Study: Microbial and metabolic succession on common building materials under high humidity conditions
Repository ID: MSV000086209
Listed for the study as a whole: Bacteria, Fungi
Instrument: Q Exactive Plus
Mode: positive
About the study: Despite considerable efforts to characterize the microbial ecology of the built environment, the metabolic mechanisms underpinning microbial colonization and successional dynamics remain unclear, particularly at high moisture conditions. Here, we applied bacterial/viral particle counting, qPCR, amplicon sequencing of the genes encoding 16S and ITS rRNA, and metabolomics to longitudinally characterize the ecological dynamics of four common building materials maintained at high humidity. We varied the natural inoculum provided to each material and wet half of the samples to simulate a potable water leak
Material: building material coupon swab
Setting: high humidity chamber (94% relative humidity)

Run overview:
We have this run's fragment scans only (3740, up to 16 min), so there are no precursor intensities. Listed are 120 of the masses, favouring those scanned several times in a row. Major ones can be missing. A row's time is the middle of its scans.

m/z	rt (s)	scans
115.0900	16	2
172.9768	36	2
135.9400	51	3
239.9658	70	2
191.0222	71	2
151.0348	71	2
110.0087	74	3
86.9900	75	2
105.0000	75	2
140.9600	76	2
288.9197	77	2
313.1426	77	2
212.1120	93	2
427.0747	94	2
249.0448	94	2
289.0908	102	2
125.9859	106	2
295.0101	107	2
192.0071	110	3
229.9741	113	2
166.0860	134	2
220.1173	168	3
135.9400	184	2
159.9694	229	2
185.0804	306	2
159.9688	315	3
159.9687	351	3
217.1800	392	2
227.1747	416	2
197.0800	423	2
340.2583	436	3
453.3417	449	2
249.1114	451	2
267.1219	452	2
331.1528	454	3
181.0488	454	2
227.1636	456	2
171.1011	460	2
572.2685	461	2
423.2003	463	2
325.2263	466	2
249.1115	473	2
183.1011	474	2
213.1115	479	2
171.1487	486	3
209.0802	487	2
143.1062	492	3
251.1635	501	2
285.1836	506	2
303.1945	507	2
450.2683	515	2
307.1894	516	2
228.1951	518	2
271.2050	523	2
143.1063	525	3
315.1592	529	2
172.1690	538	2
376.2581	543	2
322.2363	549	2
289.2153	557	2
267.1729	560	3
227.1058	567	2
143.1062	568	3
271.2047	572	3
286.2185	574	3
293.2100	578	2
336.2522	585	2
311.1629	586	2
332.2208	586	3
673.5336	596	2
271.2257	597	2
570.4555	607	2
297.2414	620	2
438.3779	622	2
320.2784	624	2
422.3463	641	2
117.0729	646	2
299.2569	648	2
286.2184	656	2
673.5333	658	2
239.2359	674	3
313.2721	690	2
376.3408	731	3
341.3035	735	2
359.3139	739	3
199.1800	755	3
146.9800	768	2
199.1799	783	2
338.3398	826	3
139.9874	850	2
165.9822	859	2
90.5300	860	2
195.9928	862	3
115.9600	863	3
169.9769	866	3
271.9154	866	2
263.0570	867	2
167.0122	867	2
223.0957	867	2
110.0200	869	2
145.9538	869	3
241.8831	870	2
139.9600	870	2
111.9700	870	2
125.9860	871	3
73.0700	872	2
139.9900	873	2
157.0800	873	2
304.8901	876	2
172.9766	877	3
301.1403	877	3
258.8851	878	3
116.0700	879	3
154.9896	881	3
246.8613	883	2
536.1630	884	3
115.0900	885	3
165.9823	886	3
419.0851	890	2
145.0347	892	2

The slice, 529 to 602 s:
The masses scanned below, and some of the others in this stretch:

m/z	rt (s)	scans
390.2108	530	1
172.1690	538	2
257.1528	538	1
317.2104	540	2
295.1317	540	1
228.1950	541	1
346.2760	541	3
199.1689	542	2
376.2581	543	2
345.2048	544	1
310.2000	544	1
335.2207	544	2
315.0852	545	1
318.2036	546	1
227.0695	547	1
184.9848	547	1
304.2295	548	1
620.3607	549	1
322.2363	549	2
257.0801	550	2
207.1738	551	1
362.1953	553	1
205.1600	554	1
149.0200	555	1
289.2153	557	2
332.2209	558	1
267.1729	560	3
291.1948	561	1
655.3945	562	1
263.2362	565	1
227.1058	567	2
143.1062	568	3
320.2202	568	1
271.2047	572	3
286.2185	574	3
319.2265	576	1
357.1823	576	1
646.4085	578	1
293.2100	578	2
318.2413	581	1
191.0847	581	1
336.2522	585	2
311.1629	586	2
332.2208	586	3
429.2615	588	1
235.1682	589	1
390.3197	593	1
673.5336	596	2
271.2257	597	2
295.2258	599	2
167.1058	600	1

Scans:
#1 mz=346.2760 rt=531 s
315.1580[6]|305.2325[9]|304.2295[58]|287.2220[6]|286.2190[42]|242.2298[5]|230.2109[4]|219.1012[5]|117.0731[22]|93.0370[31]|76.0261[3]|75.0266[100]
Losses from the precursor: C3H6 to 304.2295. Ranked ion formulas (unconfirmed): C19H40NO2S+ 0.29. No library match.

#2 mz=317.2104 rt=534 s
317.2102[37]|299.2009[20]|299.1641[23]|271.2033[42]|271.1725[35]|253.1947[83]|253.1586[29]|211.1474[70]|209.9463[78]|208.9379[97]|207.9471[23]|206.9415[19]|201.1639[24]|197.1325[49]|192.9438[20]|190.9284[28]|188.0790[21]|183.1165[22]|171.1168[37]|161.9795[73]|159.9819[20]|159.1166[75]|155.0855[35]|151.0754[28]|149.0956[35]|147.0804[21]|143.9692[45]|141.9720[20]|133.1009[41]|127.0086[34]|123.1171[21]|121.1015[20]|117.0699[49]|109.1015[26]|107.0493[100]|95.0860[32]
C20H29O3+; most likely C20H28O3 as [M+H]+. No structure assigned.
Candidates for C20H28O3 [M+H]+, with the chance of each: CC(C)(O)c1ccc2c(c1)CCC1C(C)(C(=O)O)CCCC21C, p=0.14 | CC(C)c1ccc2c(c1)C(O)CC1C(C)(C(=O)O)CCCC21C, p=0.04 | something else, p=0.82
Assigned peaks: 317.2102 C20H29O3+ (precursor) | 299.2009 C20H27O2+ (H2O lost) | 253.1947 C19H25+ (CH2O2 + H2O lost) | 253.1586 C18H21O+ | 211.1474 C16H19+ (C4H10O3 lost) | 201.1639 C15H21+ (C5H8O3 lost) | 197.1325 C15H17+ (C5H12O3 lost) | 183.1165 C14H15+ (C6H14O3 lost) | 171.1168 C13H15+ (C7H14O3 lost) | 159.1166 C12H15+ (C8H14O3 lost) | 155.0855 C12H11+ (C8H18O3 lost) | 151.0754 C9H11O2+ (C11H18O lost) | 149.0956 C10H13O+ (C10H16O2 lost) | 147.0804 C10H11O+ (C10H18O2 lost) | 133.1009 C10H13+ (C10H16O3 lost) | 123.1171 C9H15+ (C11H14O3 lost) | 121.1015 C9H13+ (C11H16O3 lost) | 117.0699 C9H9+ | 109.1015 C8H13+ | 107.0493 C7H7O+ | 95.0860 C7H11+

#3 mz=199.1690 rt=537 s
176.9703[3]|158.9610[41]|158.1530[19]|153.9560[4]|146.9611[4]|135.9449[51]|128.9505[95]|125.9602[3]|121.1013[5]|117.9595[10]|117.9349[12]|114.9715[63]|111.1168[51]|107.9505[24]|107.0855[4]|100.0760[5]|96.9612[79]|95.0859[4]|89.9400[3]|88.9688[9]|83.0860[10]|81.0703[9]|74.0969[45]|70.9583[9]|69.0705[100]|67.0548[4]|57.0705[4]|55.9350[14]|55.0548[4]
C12H23O2+; most likely C12H22O2 as [M+H]+. No structure assigned. Much of the strong signal is not assigned to this ion.

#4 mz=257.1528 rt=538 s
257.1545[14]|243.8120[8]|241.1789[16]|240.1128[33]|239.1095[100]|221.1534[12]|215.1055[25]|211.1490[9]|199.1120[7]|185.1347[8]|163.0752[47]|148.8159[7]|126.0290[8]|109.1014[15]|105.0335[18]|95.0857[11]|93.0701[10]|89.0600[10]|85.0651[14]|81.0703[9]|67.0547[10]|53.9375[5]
Tentative composition C17H21O2+.

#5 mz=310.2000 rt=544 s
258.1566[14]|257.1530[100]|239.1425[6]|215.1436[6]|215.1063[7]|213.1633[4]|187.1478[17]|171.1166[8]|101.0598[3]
Ranked ion formulas (unconfirmed): C17H28NO4+ 0.68. Assuming C17H28NO4+: assigned ions: 257.1530 C17H21O2+, 239.1425 C17H19O+, 215.1436 C15H19O+, 215.1063 C14H15O2+, 187.1478 C14H19+. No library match.

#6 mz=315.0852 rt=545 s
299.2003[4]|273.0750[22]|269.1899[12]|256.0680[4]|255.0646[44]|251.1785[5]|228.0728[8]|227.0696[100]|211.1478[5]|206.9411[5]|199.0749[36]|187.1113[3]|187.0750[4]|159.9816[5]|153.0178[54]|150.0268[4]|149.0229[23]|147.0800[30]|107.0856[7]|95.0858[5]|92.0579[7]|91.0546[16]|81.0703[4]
Likely CC(=O)OC1C(=O)c2c(O)cc(O)cc2OC1c1ccccc1 (C17H14O6, [M+H]+).
Candidates for C17H14O6 [M+H]+, with the chance of each: CC(=O)OC1C(=O)c2c(O)cc(O)cc2OC1c1ccccc1, p=0.84 | something else, p=0.16
Assigned peaks: 273.0750 C15H13O5+ (C2H2O lost) | 255.0646 C15H11O4+ (*C1C(=O)c2c(O)cc(O)cc2OC1c1ccccc1) | 227.0696 C14H11O3+ (C3H4O3 lost) | 199.0749 C13H11O2+ (C4H4O4 lost) | 187.0750 C12H11O2+ (C5H4O4 lost) | 153.0178 C7H5O4+ (C10H10O2 lost) | 149.0229 C8H5O3+ (C9H10O3 lost) | 147.0800 C10H11O+ (C7H4O5 lost) | 91.0546 C7H7+ benzyl/tropylium

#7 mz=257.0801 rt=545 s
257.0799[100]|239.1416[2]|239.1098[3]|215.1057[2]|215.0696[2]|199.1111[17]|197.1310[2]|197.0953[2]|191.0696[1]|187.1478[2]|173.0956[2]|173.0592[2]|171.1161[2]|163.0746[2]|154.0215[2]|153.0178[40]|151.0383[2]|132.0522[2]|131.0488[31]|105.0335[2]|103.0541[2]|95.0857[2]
[M+H]+ of C15H12O4; best candidate, uncertain: Pinocembrin, O=C1CC(c2ccccc2)Oc2cc(O)cc(O)c21.
Candidates for C15H12O4 [M+H]+, with the chance of each: Pinocembrin, O=C1CC(c2ccccc2)Oc2cc(O)cc(O)c21, p=0.62 | Pinocembrin chalcone, O=C(C=Cc1ccccc1)c1c(O)cc(O)cc1O, p=0.08 | something else, p=0.30
Assigned peaks: 257.0799 C15H13O4+ (precursor) | 215.0696 C13H11O3+ (C2H2O lost) | 173.0956 C12H13O+ (C3O3 lost) | 173.0592 C11H9O2+ (C4H4O2 lost) | 153.0178 C7H5O4+ (C8H8 lost) | 151.0383 C8H7O3+ (C7H6O lost) | 131.0488 C9H7O+ (C6H6O3 lost) | 105.0335 C7H5O+ (C8H8O3 lost) | 103.0541 C8H7+ (C7H6O4 lost)

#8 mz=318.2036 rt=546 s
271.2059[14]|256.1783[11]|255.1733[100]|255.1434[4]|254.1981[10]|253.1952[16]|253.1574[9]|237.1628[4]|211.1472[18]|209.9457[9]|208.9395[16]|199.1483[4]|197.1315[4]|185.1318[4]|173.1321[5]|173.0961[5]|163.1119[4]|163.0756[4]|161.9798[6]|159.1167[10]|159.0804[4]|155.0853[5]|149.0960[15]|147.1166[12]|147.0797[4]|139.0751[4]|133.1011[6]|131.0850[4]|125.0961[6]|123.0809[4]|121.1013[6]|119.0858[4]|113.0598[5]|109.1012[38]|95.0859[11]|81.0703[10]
C19H28NO3+; most likely C19H24O3 as [M+NH4]+. No structure assigned.
Candidates for C19H24O3 [M+NH4]+, with the chance of each: Angustanoic acid G, CC(=O)c1ccc2c(c1)CCC1C(C)(C(=O)O)CCCC21C, p=0.22 | something else, p=0.78
Assigned peaks: 255.1733 C18H23O+ (CH5NO2 lost) | 253.1574 C18H21O+ | 237.1628 C18H21+ | 211.1472 C16H19+ (C3H9NO3 lost) | 199.1483 C15H19+ (C4H9NO3 lost) | 197.1315 C15H17+ (C4H11NO3 lost) | 173.1321 C13H17+ (C6H11NO3 lost) | 173.0961 C12H13O+ (C7H15NO2 lost) | 159.1167 C12H15+ (C7H13NO3 lost) | 155.0853 C12H11+ (C7H17NO3 lost) | 149.0960 C10H13O+ (C9H15NO2 lost) | 147.1166 C11H15+ (C8H13NO3 lost) | 147.0797 C10H11O+ (C9H17NO2 lost) | 139.0751 C8H11O2+ (C11H17NO lost) | 133.1011 C10H13+ (C9H15NO3 lost) | 131.0850 C10H11+ (C9H17NO3 lost) | 125.0961 C8H13O+ (C11H15NO2 lost) | 121.1013 C9H13+ (C10H15NO3 lost) | 119.0858 C9H11+ (C10H17NO3 lost) | 113.0598 C6H9O2+ | 109.1012 C8H13+ | 95.0859 C7H11+ | 81.0703 C6H9+

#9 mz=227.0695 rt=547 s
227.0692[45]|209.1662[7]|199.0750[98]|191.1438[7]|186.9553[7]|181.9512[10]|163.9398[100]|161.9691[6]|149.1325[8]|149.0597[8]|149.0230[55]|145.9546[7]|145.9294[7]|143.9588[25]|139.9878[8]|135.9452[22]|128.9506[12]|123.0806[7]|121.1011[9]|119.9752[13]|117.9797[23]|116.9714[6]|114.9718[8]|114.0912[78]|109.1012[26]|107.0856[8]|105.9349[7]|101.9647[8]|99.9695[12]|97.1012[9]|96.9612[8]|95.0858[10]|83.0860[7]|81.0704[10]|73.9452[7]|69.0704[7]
Losses from the precursor: CO to 199.0750, C6H6 to 149.0230. By mass alone: 123.0806 C8H11O+, 107.0856 C8H11+, 83.0860 C6H11+, 81.0704 C6H9+, 69.0704 C5H9+. No formula scored well. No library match.

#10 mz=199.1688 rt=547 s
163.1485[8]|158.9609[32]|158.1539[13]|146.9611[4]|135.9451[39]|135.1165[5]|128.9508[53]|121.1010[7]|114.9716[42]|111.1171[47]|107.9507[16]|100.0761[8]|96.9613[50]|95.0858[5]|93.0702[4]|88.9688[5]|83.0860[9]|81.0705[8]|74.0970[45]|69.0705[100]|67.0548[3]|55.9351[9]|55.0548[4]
C12H23O2+; most likely C12H22O2 as [M+H]+. No structure assigned. Much of the strong signal is not assigned to this ion.

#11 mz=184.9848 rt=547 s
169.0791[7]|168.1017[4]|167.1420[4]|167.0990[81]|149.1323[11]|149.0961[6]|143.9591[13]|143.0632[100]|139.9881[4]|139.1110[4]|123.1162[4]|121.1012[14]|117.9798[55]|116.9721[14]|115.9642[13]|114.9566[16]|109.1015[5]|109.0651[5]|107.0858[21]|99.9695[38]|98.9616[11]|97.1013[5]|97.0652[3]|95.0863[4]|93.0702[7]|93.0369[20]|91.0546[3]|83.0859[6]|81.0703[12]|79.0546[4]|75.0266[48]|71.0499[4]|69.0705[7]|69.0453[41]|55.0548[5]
No formula scored well. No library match.

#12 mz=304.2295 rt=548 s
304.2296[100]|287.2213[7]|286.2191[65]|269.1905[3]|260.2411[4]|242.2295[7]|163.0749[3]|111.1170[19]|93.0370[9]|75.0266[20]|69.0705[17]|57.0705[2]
Losses from the precursor: H2O to 286.2191. Ranked ion formulas (unconfirmed): C16H34NO2S+ 0.54. If right, neutral C16H33NO2S, [M+H]+. Assuming C16H34NO2S+: assigned ions: 286.2191 C16H32NOS+, 260.2411 C15H34NS+, 111.1170 C8H15+, 93.0370 C3H9OS+, 75.0266 C3H7S+, 69.0705 C5H9+. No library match.

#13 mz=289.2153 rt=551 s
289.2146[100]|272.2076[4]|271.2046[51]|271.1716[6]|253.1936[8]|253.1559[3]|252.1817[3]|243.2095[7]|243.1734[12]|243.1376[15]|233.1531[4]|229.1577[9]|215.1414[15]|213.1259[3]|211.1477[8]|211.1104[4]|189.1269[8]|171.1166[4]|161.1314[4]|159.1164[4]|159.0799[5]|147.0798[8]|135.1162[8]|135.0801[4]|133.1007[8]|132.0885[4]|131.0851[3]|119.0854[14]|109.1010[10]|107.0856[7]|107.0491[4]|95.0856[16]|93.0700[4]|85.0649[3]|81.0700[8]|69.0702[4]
The ion is C19H29O2+.
Assigned peaks: 289.2146 C19H29O2+ (precursor) | 271.2046 C19H27O+ (H2O lost) | 253.1936 C19H25+ (2 H2O lost) | 243.2095 C18H27+ (CH2O2 lost) | 243.1734 C17H23O+ (C2H6O lost) | 233.1531 C15H21O2+ (C4H8 lost) | 229.1577 C16H21O+ (C3H8O lost) | 211.1477 C16H19+ | 189.1269 C13H17O+ (C6H12O lost) | 171.1166 C13H15+ (C6H14O2 lost) | 161.1314 C12H17+ (C7H12O2 lost) | 159.1164 C12H15+ (C7H14O2 lost) | 159.0799 C11H11O+ (C8H18O lost) | 147.0798 C10H11O+ (C9H18O lost) | 135.1162 C10H15+ (C9H14O2 lost) | 135.0801 C9H11O+ (C10H18O lost) | 133.1007 C10H13+ (C9H16O2 lost) | 131.0851 C10H11+ (C9H18O2 lost) | 119.0854 C9H11+ (C10H18O2 lost) | 109.1010 C8H13+ (C11H16O2 lost) | 107.0856 C8H11+ (C11H18O2 lost) | 107.0491 C7H7O+ (C12H22O lost) | 95.0856 C7H11+ (C12H18O2 lost) | 93.0700 C7H9+ (C12H20O2 lost) | 85.0649 C5H9O+ | 81.0700 C6H9+ | 69.0702 C5H9+

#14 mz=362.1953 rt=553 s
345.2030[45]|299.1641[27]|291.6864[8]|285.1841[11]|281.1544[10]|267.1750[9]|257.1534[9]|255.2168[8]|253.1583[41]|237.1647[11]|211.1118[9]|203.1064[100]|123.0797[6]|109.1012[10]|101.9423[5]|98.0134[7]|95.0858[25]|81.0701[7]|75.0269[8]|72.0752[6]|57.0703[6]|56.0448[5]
C20H28NO5+; most likely C20H24O5 as [M+NH4]+. No structure assigned.
Assigned peaks: 299.1641 C19H23O3+ (CH5NO2 lost) | 285.1841 C19H25O2+ (CH3NO3 lost) | 281.1544 C19H21O2+ | 267.1750 C19H23O+ (CH5NO4 lost) | 257.1534 C17H21O2+ (C3H7NO3 lost) | 253.1583 C18H21O+ (C2H7NO4 lost) | 237.1647 C18H21+ (C2H7NO5 lost) | 211.1118 C15H15O+ (C5H13NO4 lost) | 203.1064 C13H15O2+ (C7H13NO3 lost) | 123.0797 C8H11O+ | 109.1012 C8H13+ | 95.0858 C7H11+ | 81.0701 C6H9+ | 57.0703 C4H9+

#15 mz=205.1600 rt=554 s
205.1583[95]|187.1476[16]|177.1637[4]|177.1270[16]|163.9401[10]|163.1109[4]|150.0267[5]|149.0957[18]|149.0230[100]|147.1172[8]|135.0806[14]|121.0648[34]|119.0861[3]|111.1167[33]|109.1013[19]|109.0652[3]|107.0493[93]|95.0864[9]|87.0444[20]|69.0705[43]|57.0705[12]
By mass alone: 147.1172 C11H15+, 135.0806 C9H11O+, 111.1167 C8H15+, 109.1013 C8H13+, 107.0493 C7H7O+, 95.0864 C7H11+, 69.0705 C5H9+, 57.0705 C4H9+. No formula scored well. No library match.

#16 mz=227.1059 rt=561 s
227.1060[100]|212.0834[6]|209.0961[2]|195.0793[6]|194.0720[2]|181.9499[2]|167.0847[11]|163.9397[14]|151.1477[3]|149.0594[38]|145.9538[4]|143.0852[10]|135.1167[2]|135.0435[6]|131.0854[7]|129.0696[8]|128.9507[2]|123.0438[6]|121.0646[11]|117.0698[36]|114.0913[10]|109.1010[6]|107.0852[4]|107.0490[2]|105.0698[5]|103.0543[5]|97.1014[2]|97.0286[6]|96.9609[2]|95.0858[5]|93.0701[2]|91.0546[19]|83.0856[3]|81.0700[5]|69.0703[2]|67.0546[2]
The ion is C15H15O2+.
Assigned peaks: 227.1060 C15H15O2+ (precursor) | 212.0834 C14H12O2+• | 209.0961 C15H13O+ (H2O lost) | 195.0793 C14H11O+ (CH4O lost) | 167.0847 C13H11+ (C2H4O2 lost) | 149.0594 C9H9O2+ (C6H6 lost) | 143.0852 C11H11+ (C4H4O2 lost) | 135.0435 C8H7O2+ (C7H8 lost) | 131.0854 C10H11+ (C5H4O2 lost) | 129.0696 C10H9+ (C5H6O2 lost) | 123.0438 C7H7O2+ (C8H8 lost) | 121.0646 C8H9O+ (C7H6O lost) | 117.0698 C9H9+ (C6H6O2 lost) | 107.0852 C8H11+ (C7H4O2 lost) | 107.0490 C7H7O+ (C8H8O lost) | 105.0698 C8H9+ (C7H6O2 lost) | 103.0543 C8H7+ (C7H8O2 lost) | 97.0286 C5H5O2+ (C10H10 lost) | 95.0858 C7H11+ (C8H4O2 lost) | 93.0701 C7H9+ (C8H6O2 lost) | 91.0546 C7H7+ (C8H8O2 lost) | 81.0700 C6H9+ (C9H6O2 lost) | 69.0703 C5H9+ (C10H6O2 lost) | 67.0546 C5H7+ (C10H8O2 lost)

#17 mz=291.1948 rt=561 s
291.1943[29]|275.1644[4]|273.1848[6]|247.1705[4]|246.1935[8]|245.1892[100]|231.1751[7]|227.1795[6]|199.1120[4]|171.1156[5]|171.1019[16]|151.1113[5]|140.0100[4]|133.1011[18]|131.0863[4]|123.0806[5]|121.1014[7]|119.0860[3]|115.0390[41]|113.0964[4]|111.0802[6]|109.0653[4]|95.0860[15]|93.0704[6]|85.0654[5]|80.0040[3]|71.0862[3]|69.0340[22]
The ion is C18H27O3+.
Assigned peaks: 291.1943 C18H27O3+ (precursor) | 273.1848 C18H25O2+ (H2O lost) | 245.1892 C17H25O+ (CH2O2 lost) | 231.1751 C16H23O+ (C2H4O2 lost) | 227.1795 C17H23+ (CH2O2 + H2O lost) | 171.1019 C9H15O3+ (C9H12 lost) | 151.1113 C10H15O+ (C8H12O2 lost) | 133.1011 C10H13+ (C8H14O3 lost) | 123.0806 C8H11O+ (C10H16O2 lost) | 121.1014 C9H13+ (C9H14O3 lost) | 115.0390 C5H7O3+ (C13H20 lost) | 111.0802 C7H11O+ (C11H16O2 lost) | 95.0860 C7H11+ (C11H16O3 lost) | 93.0704 C7H9+ (C11H18O3 lost) | 85.0654 C5H9O+ | 69.0340 C4H5O+

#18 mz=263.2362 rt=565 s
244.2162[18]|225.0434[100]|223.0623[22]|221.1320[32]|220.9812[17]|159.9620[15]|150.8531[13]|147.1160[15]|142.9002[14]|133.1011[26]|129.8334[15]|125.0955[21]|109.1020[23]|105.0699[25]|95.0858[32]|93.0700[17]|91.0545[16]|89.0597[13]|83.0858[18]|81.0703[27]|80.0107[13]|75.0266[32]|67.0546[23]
Tentative composition C18H31O+.

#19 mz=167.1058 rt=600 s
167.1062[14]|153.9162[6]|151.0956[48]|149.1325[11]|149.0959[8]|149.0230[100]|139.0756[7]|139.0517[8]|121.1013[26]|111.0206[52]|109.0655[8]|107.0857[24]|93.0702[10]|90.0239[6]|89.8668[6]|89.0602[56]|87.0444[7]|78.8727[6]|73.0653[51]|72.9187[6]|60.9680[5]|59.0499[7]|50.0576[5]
The ion is C10H15O2+. Much of the strong signal is not assigned to this ion.

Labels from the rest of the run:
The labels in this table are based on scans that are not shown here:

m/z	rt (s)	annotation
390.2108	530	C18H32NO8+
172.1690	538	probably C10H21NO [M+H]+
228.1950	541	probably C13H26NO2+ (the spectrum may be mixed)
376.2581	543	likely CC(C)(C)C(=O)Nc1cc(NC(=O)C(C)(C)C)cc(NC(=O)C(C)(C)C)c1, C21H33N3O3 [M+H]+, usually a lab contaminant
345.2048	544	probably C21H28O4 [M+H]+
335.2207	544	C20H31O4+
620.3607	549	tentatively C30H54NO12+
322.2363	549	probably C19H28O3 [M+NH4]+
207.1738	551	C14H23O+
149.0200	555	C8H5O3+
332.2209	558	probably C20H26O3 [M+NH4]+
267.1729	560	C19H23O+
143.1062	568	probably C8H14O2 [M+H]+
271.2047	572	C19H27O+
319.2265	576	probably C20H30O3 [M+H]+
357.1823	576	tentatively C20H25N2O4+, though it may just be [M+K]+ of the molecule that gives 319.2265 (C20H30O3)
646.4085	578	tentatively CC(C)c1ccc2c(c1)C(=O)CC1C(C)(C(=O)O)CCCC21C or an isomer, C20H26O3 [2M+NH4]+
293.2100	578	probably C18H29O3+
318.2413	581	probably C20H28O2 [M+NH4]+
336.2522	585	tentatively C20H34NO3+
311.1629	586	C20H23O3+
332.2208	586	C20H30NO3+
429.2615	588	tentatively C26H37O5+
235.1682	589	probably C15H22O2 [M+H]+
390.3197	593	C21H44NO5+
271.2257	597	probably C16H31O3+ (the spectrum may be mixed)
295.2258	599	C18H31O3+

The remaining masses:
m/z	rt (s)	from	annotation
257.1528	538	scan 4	tentatively C17H21O2+
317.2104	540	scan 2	probably C20H28O3 [M+H]+
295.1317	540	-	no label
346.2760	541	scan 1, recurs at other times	no label (perhaps background, or a peak's tail)
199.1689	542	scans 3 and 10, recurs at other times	probably C12H22O2 [M+H]+ (the spectrum may be mixed) (perhaps background, or a peak's tail)
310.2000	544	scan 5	no label
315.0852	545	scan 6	likely CC(=O)OC1C(=O)c2c(O)cc(O)cc2OC1c1ccccc1, C17H14O6 [M+H]+
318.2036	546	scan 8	probably C19H24O3 [M+NH4]+
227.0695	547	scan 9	no label
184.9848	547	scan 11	no label
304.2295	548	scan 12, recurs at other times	no label (perhaps background, or a peak's tail)
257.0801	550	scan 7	tentatively Pinocembrin, C15H12O4 [M+H]+
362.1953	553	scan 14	probably C20H24O5 [M+NH4]+
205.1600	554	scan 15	no label
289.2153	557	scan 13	C19H29O2+
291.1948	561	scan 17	C18H27O3+
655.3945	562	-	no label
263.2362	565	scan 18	tentatively C18H31O+
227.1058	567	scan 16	C15H15O2+
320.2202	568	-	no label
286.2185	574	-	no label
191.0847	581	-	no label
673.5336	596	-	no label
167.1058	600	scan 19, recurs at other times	probably C10H15O2+ (the spectrum may be mixed) (perhaps background, or a peak's tail)